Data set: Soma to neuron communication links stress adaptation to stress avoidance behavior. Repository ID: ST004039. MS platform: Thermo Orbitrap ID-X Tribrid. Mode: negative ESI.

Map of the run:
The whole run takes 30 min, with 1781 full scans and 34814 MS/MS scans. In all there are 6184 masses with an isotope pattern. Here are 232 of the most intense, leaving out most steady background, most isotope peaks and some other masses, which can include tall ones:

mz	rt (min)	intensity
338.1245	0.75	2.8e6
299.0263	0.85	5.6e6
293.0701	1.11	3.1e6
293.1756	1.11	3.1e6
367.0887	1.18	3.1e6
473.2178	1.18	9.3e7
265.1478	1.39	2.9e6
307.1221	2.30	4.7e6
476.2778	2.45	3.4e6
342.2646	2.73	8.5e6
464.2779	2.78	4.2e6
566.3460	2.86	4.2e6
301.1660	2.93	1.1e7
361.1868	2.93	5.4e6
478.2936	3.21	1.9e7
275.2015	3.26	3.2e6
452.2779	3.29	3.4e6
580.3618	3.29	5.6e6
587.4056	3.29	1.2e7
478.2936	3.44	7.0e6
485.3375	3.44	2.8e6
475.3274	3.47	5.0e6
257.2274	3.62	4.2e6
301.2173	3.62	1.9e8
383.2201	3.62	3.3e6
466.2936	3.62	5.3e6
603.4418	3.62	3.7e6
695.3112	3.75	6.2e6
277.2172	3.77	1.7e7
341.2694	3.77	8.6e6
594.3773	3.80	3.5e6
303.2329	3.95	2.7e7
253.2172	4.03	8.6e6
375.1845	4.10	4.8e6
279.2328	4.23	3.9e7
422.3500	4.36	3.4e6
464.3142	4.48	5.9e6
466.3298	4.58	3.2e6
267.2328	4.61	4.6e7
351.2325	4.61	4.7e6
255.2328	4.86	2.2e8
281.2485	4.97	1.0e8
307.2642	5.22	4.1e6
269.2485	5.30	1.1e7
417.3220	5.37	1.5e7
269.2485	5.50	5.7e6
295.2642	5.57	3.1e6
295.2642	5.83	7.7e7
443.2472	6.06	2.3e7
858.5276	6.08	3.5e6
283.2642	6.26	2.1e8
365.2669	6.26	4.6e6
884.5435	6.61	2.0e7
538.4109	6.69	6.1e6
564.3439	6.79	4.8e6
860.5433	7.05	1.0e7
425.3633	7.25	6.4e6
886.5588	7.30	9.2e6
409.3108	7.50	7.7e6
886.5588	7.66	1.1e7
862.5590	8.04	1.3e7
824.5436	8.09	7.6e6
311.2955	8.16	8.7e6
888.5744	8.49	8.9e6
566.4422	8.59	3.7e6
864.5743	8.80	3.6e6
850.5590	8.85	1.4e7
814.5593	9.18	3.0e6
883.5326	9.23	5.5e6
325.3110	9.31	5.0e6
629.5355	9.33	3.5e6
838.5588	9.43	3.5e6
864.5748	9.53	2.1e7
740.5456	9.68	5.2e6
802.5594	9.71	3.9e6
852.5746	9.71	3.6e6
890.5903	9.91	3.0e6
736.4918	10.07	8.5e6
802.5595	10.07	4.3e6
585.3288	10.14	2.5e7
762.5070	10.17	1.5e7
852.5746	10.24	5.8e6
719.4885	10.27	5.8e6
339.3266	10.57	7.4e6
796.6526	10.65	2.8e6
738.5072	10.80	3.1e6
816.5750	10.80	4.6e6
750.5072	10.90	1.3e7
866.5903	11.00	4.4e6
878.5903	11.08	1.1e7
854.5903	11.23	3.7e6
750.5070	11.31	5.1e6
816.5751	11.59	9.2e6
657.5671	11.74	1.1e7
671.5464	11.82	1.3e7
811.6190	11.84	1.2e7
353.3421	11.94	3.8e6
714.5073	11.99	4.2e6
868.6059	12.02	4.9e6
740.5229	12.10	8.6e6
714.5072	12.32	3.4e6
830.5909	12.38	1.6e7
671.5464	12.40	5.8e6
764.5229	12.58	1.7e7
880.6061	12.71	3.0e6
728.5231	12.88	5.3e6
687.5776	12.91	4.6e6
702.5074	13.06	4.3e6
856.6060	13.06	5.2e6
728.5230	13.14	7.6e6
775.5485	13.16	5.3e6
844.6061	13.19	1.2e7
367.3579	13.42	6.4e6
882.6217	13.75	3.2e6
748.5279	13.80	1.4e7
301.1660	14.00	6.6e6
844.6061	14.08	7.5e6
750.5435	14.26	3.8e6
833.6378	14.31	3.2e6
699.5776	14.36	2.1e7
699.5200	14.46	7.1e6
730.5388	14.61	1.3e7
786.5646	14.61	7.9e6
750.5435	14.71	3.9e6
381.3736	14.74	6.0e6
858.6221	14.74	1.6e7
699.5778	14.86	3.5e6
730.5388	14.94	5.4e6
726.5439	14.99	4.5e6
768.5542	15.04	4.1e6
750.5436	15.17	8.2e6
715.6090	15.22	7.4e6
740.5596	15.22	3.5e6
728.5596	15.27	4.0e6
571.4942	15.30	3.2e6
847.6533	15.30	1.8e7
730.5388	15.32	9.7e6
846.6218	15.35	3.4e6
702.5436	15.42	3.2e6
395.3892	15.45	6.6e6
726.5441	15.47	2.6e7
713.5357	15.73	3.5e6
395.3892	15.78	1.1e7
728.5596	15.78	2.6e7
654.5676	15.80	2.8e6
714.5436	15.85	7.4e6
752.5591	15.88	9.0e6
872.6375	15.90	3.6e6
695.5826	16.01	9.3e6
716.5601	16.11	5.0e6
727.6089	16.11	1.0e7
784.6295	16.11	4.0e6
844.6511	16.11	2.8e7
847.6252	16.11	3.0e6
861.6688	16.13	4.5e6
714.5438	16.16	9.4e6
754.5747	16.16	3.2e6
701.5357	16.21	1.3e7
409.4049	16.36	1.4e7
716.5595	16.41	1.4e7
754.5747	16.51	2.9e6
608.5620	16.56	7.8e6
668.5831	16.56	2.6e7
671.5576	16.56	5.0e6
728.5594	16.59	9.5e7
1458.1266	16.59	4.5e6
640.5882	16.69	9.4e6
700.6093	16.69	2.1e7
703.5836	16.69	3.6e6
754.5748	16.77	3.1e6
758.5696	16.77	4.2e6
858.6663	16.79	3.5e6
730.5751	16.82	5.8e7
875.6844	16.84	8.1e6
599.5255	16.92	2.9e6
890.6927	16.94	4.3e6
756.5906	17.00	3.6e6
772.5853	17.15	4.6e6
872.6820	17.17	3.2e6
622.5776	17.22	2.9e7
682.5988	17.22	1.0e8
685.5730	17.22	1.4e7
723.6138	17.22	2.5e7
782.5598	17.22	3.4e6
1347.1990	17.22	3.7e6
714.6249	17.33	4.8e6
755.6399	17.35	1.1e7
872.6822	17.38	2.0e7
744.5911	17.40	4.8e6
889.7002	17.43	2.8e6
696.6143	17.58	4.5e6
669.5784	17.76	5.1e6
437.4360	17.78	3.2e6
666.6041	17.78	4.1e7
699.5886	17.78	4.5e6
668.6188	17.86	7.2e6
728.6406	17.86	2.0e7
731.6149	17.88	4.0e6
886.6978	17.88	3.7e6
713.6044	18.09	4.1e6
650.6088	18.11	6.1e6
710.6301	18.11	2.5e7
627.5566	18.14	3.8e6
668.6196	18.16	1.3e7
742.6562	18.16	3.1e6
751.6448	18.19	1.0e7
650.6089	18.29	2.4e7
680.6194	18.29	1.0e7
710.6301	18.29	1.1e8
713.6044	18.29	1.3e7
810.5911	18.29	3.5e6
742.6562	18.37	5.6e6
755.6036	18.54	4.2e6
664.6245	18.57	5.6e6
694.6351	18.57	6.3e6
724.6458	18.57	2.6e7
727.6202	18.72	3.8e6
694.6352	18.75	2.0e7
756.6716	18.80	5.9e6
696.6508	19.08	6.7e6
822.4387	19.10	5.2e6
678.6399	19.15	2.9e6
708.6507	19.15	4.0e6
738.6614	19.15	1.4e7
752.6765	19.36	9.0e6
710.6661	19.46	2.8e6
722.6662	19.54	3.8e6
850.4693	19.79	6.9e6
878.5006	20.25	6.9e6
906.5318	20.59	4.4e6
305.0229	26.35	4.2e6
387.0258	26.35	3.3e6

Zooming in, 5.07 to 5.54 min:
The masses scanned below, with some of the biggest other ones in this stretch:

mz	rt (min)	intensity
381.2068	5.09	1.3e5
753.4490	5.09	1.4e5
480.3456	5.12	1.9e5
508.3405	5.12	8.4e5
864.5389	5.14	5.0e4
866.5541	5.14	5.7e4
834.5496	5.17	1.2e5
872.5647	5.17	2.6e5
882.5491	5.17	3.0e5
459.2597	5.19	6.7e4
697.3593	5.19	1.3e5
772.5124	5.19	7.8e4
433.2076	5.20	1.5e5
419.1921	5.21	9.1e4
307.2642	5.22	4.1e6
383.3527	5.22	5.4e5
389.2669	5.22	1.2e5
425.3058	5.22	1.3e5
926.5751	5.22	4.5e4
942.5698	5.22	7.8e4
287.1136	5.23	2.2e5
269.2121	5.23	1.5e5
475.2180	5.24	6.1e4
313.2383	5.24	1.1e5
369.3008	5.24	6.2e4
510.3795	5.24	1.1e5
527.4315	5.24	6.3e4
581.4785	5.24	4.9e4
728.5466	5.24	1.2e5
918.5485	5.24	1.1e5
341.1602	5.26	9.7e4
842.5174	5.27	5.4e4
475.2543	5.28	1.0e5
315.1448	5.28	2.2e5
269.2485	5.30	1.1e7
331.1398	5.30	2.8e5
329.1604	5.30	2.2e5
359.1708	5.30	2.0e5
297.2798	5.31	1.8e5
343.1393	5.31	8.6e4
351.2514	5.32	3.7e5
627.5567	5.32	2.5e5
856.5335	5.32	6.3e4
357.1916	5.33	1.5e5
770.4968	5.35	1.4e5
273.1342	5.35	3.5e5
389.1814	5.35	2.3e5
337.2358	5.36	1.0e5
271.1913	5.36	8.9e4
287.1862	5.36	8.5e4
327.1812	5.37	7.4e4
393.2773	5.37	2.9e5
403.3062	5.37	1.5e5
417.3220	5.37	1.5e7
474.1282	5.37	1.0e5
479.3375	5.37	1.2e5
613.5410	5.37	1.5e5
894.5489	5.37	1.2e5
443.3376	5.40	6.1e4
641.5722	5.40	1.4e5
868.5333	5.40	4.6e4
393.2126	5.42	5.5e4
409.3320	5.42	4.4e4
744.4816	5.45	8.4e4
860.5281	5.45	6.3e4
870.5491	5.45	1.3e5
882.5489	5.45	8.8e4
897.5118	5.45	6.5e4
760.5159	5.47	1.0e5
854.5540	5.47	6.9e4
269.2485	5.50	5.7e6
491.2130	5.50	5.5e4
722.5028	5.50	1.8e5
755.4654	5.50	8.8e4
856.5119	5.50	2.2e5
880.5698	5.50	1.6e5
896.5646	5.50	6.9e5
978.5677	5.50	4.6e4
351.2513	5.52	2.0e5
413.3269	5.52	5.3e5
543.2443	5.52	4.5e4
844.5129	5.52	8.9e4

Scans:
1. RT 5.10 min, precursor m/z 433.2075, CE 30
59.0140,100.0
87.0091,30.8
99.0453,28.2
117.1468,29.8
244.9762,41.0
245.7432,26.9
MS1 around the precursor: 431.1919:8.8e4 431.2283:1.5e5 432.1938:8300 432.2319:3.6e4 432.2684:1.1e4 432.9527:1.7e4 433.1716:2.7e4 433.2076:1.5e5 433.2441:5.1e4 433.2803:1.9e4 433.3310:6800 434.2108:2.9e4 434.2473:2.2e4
Tentative composition C20H33O10-. A better scan would help confirm this.
Peak formulas, by exact mass: 59.0140: C2H3O2- | 87.0091: C3H3O3- | 99.0453: C5H7O2-

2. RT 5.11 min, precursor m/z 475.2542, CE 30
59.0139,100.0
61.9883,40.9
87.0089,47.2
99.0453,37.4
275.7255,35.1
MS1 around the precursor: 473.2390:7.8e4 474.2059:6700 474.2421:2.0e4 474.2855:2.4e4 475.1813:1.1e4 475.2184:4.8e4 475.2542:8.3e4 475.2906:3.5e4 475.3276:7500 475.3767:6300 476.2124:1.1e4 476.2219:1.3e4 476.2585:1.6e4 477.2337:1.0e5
Tentative composition C23H39O10-. The spectrum may be mixed.
Peak formulas, by exact mass: 59.0139: C2H3O2- | 87.0089: C3H3O3- | 99.0453: C5H7O2-

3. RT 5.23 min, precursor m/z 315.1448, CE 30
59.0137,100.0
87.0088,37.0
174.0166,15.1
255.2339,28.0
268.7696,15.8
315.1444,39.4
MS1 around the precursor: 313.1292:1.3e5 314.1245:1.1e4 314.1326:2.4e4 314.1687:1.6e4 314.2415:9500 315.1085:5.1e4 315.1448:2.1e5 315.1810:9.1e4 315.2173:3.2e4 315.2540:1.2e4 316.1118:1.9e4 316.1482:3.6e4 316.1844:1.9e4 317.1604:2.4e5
The ion is C15H23O7-. A better scan would help confirm this.
Peak formulas, by exact mass: 59.0137: C2H3O2- | 87.0088: C3H3O3- | 174.0166: C6H6O6-• | 315.1444: C15H23O7- (precursor)

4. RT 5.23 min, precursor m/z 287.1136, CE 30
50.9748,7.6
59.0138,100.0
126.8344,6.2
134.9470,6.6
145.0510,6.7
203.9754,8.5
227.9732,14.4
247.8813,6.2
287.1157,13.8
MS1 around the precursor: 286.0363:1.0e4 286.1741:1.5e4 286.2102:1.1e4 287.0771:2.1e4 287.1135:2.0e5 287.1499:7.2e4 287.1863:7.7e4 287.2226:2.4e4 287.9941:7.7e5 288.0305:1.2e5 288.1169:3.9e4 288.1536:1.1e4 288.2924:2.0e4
Tentative composition C13H19O7-.
Peak formulas, by exact mass: 59.0138: C2H3O2- | 145.0510: C6H9O4- | 287.1157: C13H19O7- (precursor)

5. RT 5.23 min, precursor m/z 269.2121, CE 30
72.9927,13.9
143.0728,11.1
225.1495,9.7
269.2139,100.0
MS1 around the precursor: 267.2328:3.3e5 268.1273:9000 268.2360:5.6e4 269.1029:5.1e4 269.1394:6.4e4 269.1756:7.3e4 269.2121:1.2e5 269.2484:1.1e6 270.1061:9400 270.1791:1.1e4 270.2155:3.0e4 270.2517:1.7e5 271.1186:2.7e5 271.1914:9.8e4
Tentative composition C16H29O3-. The spectrum may be mixed.
Peak formulas, by exact mass: 72.9927: C2HO3- | 225.1495: C13H21O3- loss of C3H8 | 269.2139: C16H29O3- (precursor)

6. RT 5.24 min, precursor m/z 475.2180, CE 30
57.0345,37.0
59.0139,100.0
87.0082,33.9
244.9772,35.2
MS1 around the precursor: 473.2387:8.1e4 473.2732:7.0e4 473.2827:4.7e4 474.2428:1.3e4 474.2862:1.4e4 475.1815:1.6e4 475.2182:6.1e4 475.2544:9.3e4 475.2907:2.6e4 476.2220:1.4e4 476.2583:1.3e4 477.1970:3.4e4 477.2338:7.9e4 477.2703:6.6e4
The ion is C22H35O11-.
Peak formulas, by exact mass: 57.0345: C3H5O- | 59.0139: C2H3O2- | 87.0082: C3H3O3-

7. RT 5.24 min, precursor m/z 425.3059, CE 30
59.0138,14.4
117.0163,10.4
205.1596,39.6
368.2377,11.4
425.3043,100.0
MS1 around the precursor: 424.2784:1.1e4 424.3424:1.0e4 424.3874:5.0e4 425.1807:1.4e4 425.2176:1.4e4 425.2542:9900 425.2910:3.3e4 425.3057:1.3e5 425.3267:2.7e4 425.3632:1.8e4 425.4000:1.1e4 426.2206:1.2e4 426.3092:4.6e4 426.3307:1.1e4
Tentative composition C28H41O3-. The spectrum may be mixed.
Peak formulas, by exact mass: 59.0138: C2H3O2- | 205.1596: C14H21O- | 425.3043: C28H41O3- (precursor)

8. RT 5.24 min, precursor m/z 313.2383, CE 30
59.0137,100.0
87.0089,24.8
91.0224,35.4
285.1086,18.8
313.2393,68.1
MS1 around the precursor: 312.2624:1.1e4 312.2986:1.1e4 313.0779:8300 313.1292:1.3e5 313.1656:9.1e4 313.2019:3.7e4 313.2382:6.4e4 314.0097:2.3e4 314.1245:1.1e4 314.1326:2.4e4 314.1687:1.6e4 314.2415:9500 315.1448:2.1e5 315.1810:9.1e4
Tentative composition C18H33O4-. The spectrum may be mixed.
Peak formulas, by exact mass: 59.0137: C2H3O2- | 87.0089: C3H3O3- | 313.2393: C18H33O4- (precursor)

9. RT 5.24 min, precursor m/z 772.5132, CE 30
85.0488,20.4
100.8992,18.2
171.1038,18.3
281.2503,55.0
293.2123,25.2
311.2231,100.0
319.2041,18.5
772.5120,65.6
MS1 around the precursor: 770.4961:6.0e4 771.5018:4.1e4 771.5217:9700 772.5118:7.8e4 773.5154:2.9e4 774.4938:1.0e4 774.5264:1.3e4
Ion C41H75NO10P-, likely [M-H]- of C41H76NO10P; structure open. A better scan would help confirm this.
Peak formulas, by exact mass: 293.2123: C18H29O3- | 311.2231: C18H31O4- | 319.2041: C16H32O4P- | 772.5120: C41H75NO10P- (precursor)

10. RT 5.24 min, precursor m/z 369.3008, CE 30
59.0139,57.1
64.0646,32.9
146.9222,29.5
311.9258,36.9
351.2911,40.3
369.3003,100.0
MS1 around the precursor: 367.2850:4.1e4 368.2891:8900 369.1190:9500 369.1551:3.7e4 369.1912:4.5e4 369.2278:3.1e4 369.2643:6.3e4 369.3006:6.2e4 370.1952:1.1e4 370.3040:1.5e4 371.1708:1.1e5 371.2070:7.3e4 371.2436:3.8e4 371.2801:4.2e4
The ion is C22H41O4-. The spectrum may be mixed.

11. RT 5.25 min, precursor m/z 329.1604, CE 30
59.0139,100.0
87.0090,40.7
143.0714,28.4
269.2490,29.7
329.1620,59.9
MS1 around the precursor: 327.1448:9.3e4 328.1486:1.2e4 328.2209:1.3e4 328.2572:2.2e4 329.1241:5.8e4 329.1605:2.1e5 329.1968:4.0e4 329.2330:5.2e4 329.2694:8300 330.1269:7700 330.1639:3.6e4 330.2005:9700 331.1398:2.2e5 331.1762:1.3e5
Tentative composition C16H25O7-. A better scan would help confirm this.
Peak formulas, by exact mass: 59.0139: C2H3O2- | 87.0090: C3H3O3- | 143.0714: C7H11O3- | 329.1620: C16H25O7- (precursor)

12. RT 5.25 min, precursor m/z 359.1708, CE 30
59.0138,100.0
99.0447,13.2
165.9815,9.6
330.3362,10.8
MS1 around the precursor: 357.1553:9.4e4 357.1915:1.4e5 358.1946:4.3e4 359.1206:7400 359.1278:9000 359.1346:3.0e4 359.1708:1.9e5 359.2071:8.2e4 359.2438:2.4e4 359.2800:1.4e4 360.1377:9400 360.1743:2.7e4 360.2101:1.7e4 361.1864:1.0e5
Tentative composition C17H27O8-.
Peak formulas, by exact mass: 59.0138: C2H3O2- | 99.0447: C5H7O2-

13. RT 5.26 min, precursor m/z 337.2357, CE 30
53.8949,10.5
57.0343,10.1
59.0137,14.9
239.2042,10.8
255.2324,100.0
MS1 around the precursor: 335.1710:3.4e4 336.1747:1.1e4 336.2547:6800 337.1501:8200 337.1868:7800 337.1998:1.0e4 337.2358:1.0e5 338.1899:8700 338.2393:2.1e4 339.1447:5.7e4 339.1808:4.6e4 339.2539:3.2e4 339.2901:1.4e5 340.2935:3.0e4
Tentative composition C18H34NaO4-. This ion alone may not settle the call.
Peak formulas, by exact mass: 57.0343: C3H5O- | 59.0137: C2H3O2- | 255.2324: C16H31O2- loss of C2H3NaO2

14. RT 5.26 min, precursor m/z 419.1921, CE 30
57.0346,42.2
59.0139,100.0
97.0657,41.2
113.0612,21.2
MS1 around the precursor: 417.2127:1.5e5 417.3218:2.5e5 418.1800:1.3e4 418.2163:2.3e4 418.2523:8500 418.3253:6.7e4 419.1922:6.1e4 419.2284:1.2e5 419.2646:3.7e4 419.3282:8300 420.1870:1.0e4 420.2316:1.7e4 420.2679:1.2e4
Tentative composition C19H31O10-. A better scan would help confirm this. The spectrum may be mixed.
Peak formulas, by exact mass: 57.0346: C3H5O- | 59.0139: C2H3O2- | 97.0657: C6H9O- | 113.0612: C6H9O2-

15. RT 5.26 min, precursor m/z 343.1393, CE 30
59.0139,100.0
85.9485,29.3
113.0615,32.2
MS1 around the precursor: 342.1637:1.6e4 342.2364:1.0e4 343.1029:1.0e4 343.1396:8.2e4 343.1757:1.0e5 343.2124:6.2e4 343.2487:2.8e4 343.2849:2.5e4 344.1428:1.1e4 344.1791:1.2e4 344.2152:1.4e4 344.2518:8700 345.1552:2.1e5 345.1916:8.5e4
Tentative composition C16H23O8-. The spectrum may be mixed.
Peak formulas, by exact mass: 59.0139: C2H3O2- | 113.0615: C6H9O2-

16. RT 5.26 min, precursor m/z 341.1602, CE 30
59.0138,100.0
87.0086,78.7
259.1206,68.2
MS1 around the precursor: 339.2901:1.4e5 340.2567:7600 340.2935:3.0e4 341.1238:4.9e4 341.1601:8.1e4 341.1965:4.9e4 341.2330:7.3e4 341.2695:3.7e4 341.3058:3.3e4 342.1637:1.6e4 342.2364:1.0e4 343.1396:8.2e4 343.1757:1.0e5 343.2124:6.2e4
Tentative composition C17H25O7-. The spectrum may be mixed.
Peak formulas, by exact mass: 59.0138: C2H3O2- | 87.0086: C3H3O3-

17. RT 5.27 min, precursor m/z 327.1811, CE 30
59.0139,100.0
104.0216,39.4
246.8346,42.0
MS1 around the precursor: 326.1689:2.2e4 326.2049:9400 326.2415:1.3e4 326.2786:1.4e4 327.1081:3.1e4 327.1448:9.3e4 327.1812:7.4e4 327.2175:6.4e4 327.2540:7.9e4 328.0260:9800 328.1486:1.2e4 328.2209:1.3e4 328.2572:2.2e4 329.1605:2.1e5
Tentative composition C17H27O6-. The spectrum may be mixed.
Peak formulas, by exact mass: 59.0139: C2H3O2-

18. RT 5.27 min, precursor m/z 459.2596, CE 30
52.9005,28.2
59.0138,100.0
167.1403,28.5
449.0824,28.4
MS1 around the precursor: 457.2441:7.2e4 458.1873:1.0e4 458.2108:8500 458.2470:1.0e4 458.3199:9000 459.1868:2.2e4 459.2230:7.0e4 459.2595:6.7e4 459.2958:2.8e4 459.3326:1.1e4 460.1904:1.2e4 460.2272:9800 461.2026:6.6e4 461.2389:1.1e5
Tentative composition C23H39O9-. A better scan would help confirm this. The spectrum may be mixed.
Peak formulas, by exact mass: 59.0138: C2H3O2-

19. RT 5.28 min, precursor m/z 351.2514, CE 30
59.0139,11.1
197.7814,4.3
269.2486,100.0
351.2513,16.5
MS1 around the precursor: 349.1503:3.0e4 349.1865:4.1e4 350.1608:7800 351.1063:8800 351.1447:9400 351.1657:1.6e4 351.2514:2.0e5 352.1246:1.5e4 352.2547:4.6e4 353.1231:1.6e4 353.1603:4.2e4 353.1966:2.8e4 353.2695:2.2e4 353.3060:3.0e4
The ion is C19H36NaO4-. This ion alone may not settle the call.
Peak formulas, by exact mass: 59.0139: C2H3O2- | 269.2486: C17H33O2- loss of C2H3NaO2 | 351.2513: C19H36NaO4- (precursor)

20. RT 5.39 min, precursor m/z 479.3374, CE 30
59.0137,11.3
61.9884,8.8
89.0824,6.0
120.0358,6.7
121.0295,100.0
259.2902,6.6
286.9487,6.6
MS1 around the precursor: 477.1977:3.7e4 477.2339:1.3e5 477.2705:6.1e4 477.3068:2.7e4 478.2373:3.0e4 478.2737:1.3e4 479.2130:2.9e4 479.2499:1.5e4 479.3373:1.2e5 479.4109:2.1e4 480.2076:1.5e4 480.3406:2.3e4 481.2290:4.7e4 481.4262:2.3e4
The ion is C28H47O6-.
Peak formulas, by exact mass: 59.0137: C2H3O2- | 121.0295: C7H5O2-

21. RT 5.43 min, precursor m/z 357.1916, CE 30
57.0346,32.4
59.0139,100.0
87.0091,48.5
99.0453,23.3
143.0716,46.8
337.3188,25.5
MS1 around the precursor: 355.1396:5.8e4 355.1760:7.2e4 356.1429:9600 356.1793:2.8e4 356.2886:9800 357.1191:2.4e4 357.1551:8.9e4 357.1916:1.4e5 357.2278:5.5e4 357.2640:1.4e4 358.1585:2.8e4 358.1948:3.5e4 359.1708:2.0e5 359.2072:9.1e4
The ion is C18H29O7-.
Peak formulas, by exact mass: 57.0346: C3H5O- | 59.0139: C2H3O2- | 87.0091: C3H3O3- | 99.0453: C5H7O2- | 143.0716: C7H11O3-

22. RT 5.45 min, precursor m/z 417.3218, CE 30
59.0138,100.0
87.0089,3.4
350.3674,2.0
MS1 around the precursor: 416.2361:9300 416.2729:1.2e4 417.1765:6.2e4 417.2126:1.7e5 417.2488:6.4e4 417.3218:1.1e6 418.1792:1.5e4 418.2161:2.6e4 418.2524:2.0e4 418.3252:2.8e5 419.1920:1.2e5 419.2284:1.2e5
The ion is C23H45O6-.
Peak formulas, by exact mass: 59.0138: C2H3O2-

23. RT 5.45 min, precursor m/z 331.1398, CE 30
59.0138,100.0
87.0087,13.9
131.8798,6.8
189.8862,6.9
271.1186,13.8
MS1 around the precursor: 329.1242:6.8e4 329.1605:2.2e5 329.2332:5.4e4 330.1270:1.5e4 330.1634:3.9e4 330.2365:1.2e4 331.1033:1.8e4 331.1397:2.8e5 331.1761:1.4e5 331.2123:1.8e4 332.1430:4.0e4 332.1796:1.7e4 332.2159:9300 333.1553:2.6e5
The ion is C15H23O8-.
Peak formulas, by exact mass: 59.0138: C2H3O2- | 87.0087: C3H3O3- | 271.1186: C13H19O6- loss of C2H4O2

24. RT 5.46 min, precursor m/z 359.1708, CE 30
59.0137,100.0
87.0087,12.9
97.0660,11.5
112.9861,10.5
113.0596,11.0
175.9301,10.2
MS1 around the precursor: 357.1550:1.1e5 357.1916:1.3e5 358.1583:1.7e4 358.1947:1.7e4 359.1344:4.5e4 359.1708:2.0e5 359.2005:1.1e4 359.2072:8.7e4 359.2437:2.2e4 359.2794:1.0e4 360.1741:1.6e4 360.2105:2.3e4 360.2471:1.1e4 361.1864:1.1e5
The ion is C17H27O8-.
Peak formulas, by exact mass: 59.0137: C2H3O2- | 87.0087: C3H3O3- | 97.0660: C6H9O-

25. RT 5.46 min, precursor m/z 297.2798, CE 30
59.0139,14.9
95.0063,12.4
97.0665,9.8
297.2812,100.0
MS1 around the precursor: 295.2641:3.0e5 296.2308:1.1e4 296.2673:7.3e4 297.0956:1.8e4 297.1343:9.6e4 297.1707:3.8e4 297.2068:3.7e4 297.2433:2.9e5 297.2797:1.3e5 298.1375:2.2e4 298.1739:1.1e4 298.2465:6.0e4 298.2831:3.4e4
The ion is C19H37O2-.
Peak formulas, by exact mass: 59.0139: C2H3O2- | 97.0665: C6H9O- | 297.2812: C19H37O2- (precursor)

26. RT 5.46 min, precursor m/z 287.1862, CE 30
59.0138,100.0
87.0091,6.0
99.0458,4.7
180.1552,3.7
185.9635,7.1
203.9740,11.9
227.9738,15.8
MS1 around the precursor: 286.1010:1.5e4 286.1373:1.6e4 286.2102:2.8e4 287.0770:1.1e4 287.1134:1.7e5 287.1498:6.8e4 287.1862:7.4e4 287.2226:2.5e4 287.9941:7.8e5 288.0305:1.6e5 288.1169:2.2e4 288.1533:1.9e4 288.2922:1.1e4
The ion is C15H27O5-. This ion alone may not settle the call.
Peak formulas, by exact mass: 59.0138: C2H3O2- | 87.0091: C3H3O3- | 99.0458: C5H7O2-

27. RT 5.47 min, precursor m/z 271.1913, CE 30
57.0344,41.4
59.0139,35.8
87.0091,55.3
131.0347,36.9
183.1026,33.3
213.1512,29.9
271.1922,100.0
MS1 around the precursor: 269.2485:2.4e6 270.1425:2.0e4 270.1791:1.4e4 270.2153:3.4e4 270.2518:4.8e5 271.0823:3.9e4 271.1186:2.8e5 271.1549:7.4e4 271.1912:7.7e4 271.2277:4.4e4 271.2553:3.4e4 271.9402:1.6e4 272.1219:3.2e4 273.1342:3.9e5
The ion is C15H27O4-.
Peak formulas, by exact mass: 57.0344: C3H5O- | 59.0139: C2H3O2- | 87.0091: C3H3O3- | 131.0347: C5H7O4- | 183.1026: C10H15O3- loss of C5H12O | 271.1922: C15H27O4- (precursor)

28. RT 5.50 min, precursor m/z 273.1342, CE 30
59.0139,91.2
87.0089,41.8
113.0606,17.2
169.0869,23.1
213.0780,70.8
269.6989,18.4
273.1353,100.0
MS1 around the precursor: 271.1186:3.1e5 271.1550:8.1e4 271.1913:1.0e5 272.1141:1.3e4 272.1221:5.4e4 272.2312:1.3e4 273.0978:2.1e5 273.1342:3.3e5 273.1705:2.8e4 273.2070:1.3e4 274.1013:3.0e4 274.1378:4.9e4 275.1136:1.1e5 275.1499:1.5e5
The ion is C13H21O6-.
Peak formulas, by exact mass: 59.0139: C2H3O2- | 87.0089: C3H3O3- | 113.0606: C6H9O2- | 169.0869: C9H13O3- | 273.1353: C13H21O6- (precursor)

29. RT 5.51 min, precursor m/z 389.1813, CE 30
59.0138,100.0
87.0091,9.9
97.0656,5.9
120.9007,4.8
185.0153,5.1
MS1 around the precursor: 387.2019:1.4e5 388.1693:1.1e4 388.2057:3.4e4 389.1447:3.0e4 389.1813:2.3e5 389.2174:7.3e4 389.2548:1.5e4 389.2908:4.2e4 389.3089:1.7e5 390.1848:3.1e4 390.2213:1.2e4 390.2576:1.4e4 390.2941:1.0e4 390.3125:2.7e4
The ion is C18H29O9-.
Peak formulas, by exact mass: 59.0138: C2H3O2- | 87.0091: C3H3O3- | 97.0656: C6H9O-

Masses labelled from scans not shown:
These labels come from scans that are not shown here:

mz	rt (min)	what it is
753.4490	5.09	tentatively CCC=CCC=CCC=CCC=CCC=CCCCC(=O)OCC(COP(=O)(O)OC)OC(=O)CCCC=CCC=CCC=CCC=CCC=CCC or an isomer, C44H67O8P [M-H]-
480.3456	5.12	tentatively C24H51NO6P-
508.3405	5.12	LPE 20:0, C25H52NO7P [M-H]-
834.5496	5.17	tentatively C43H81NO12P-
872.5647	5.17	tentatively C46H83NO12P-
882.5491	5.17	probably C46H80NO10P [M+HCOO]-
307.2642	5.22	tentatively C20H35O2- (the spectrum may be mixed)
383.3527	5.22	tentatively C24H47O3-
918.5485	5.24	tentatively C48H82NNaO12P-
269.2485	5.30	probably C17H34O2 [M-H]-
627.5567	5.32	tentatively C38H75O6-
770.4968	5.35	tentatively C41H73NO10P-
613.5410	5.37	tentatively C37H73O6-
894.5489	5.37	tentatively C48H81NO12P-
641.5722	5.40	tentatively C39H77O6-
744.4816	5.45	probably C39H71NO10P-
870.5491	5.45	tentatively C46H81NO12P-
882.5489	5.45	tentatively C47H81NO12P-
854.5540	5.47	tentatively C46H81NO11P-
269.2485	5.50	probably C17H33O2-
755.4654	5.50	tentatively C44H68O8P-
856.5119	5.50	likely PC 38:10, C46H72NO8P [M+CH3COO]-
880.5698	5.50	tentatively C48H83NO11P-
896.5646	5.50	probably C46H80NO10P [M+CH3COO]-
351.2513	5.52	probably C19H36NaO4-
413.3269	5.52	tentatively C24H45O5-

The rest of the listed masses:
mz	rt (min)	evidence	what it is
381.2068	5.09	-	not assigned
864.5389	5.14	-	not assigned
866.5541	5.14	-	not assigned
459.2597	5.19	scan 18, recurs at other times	tentatively C23H39O9- (the spectrum may be mixed) (perhaps background, or a peak's tail)
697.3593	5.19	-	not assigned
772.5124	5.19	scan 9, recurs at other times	probably C41H76NO10P [M-H]- (perhaps background, or a peak's tail)
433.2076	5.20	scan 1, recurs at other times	tentatively C20H33O10- (perhaps background, or a peak's tail)
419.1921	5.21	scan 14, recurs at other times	tentatively C19H31O10- (the spectrum may be mixed) (perhaps background, or a peak's tail)
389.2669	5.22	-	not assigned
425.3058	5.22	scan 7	tentatively C28H41O3- (the spectrum may be mixed)
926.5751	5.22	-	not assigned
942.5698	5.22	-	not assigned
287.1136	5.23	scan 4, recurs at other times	tentatively C13H19O7- (perhaps background, or a peak's tail)
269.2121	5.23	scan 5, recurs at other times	tentatively C16H29O3- (the spectrum may be mixed) (perhaps background, or a peak's tail)
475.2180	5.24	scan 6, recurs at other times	C22H35O11- (perhaps background, or a peak's tail)
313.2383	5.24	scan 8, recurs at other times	tentatively C18H33O4- (the spectrum may be mixed) (perhaps background, or a peak's tail)
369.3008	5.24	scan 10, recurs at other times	probably C22H41O4- (the spectrum may be mixed) (perhaps background, or a peak's tail)
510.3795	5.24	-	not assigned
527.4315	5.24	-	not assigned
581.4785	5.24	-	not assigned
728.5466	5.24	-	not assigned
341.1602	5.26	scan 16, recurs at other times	tentatively C17H25O7- (the spectrum may be mixed) (perhaps background, or a peak's tail)
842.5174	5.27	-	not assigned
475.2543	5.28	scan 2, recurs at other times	tentatively C23H39O10- (the spectrum may be mixed) (perhaps background, or a peak's tail)
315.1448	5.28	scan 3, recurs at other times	probably C15H23O7- (perhaps background, or a peak's tail)
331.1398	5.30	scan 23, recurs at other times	C15H23O8- (perhaps background, or a peak's tail)
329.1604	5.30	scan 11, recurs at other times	tentatively C16H25O7- (perhaps background, or a peak's tail)
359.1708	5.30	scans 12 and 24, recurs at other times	tentatively C17H27O8- (perhaps background, or a peak's tail)
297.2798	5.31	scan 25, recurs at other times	C19H37O2- (perhaps background, or a peak's tail)
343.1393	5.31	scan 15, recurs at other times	tentatively C16H23O8- (the spectrum may be mixed) (perhaps background, or a peak's tail)
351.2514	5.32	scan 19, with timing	probably [M-H+CH3COONa]- of the molecule that gives 269.2485 (C17H34O2)
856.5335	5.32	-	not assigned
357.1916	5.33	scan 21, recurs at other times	C18H29O7- (perhaps background, or a peak's tail)
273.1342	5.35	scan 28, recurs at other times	C13H21O6- (perhaps background, or a peak's tail)
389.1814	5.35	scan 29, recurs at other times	C18H29O9- (perhaps background, or a peak's tail)
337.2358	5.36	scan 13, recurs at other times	tentatively C18H34NaO4- (perhaps background, or a peak's tail)
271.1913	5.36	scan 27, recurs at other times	C15H27O4- (perhaps background, or a peak's tail)
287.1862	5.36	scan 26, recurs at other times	probably C15H27O5- (perhaps background, or a peak's tail)
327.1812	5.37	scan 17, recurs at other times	tentatively C17H27O6- (the spectrum may be mixed) (perhaps background, or a peak's tail)
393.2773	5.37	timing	probably [M+Cl]- of the molecule that gives 417.3220 (C21H42O4)
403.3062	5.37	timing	probably [M+HCOO]- of the molecule that gives 417.3220 (C21H42O4)
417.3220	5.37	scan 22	C23H45O6-, which with 403.3062 and 393.2773 fits [M+CH3COO]- of C21H42O4
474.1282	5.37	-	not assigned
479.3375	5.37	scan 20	C28H47O6-
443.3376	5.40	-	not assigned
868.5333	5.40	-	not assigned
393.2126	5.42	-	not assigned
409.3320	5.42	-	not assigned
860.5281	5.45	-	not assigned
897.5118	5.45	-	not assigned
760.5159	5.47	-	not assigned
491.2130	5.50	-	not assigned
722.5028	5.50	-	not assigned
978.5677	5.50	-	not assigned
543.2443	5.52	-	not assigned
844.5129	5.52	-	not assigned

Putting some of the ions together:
- At 5.30 min, 2 masses probably come from one molecule, C17H34O2: 269.2485 [M-H]- and 351.2514 [M-H+CH3COONa]-.
- At 5.37 min, 3 masses probably come from one molecule, C21H42O4: 417.3220 [M+CH3COO]-, 403.3062 [M+HCOO]- and 393.2773 [M+Cl]-.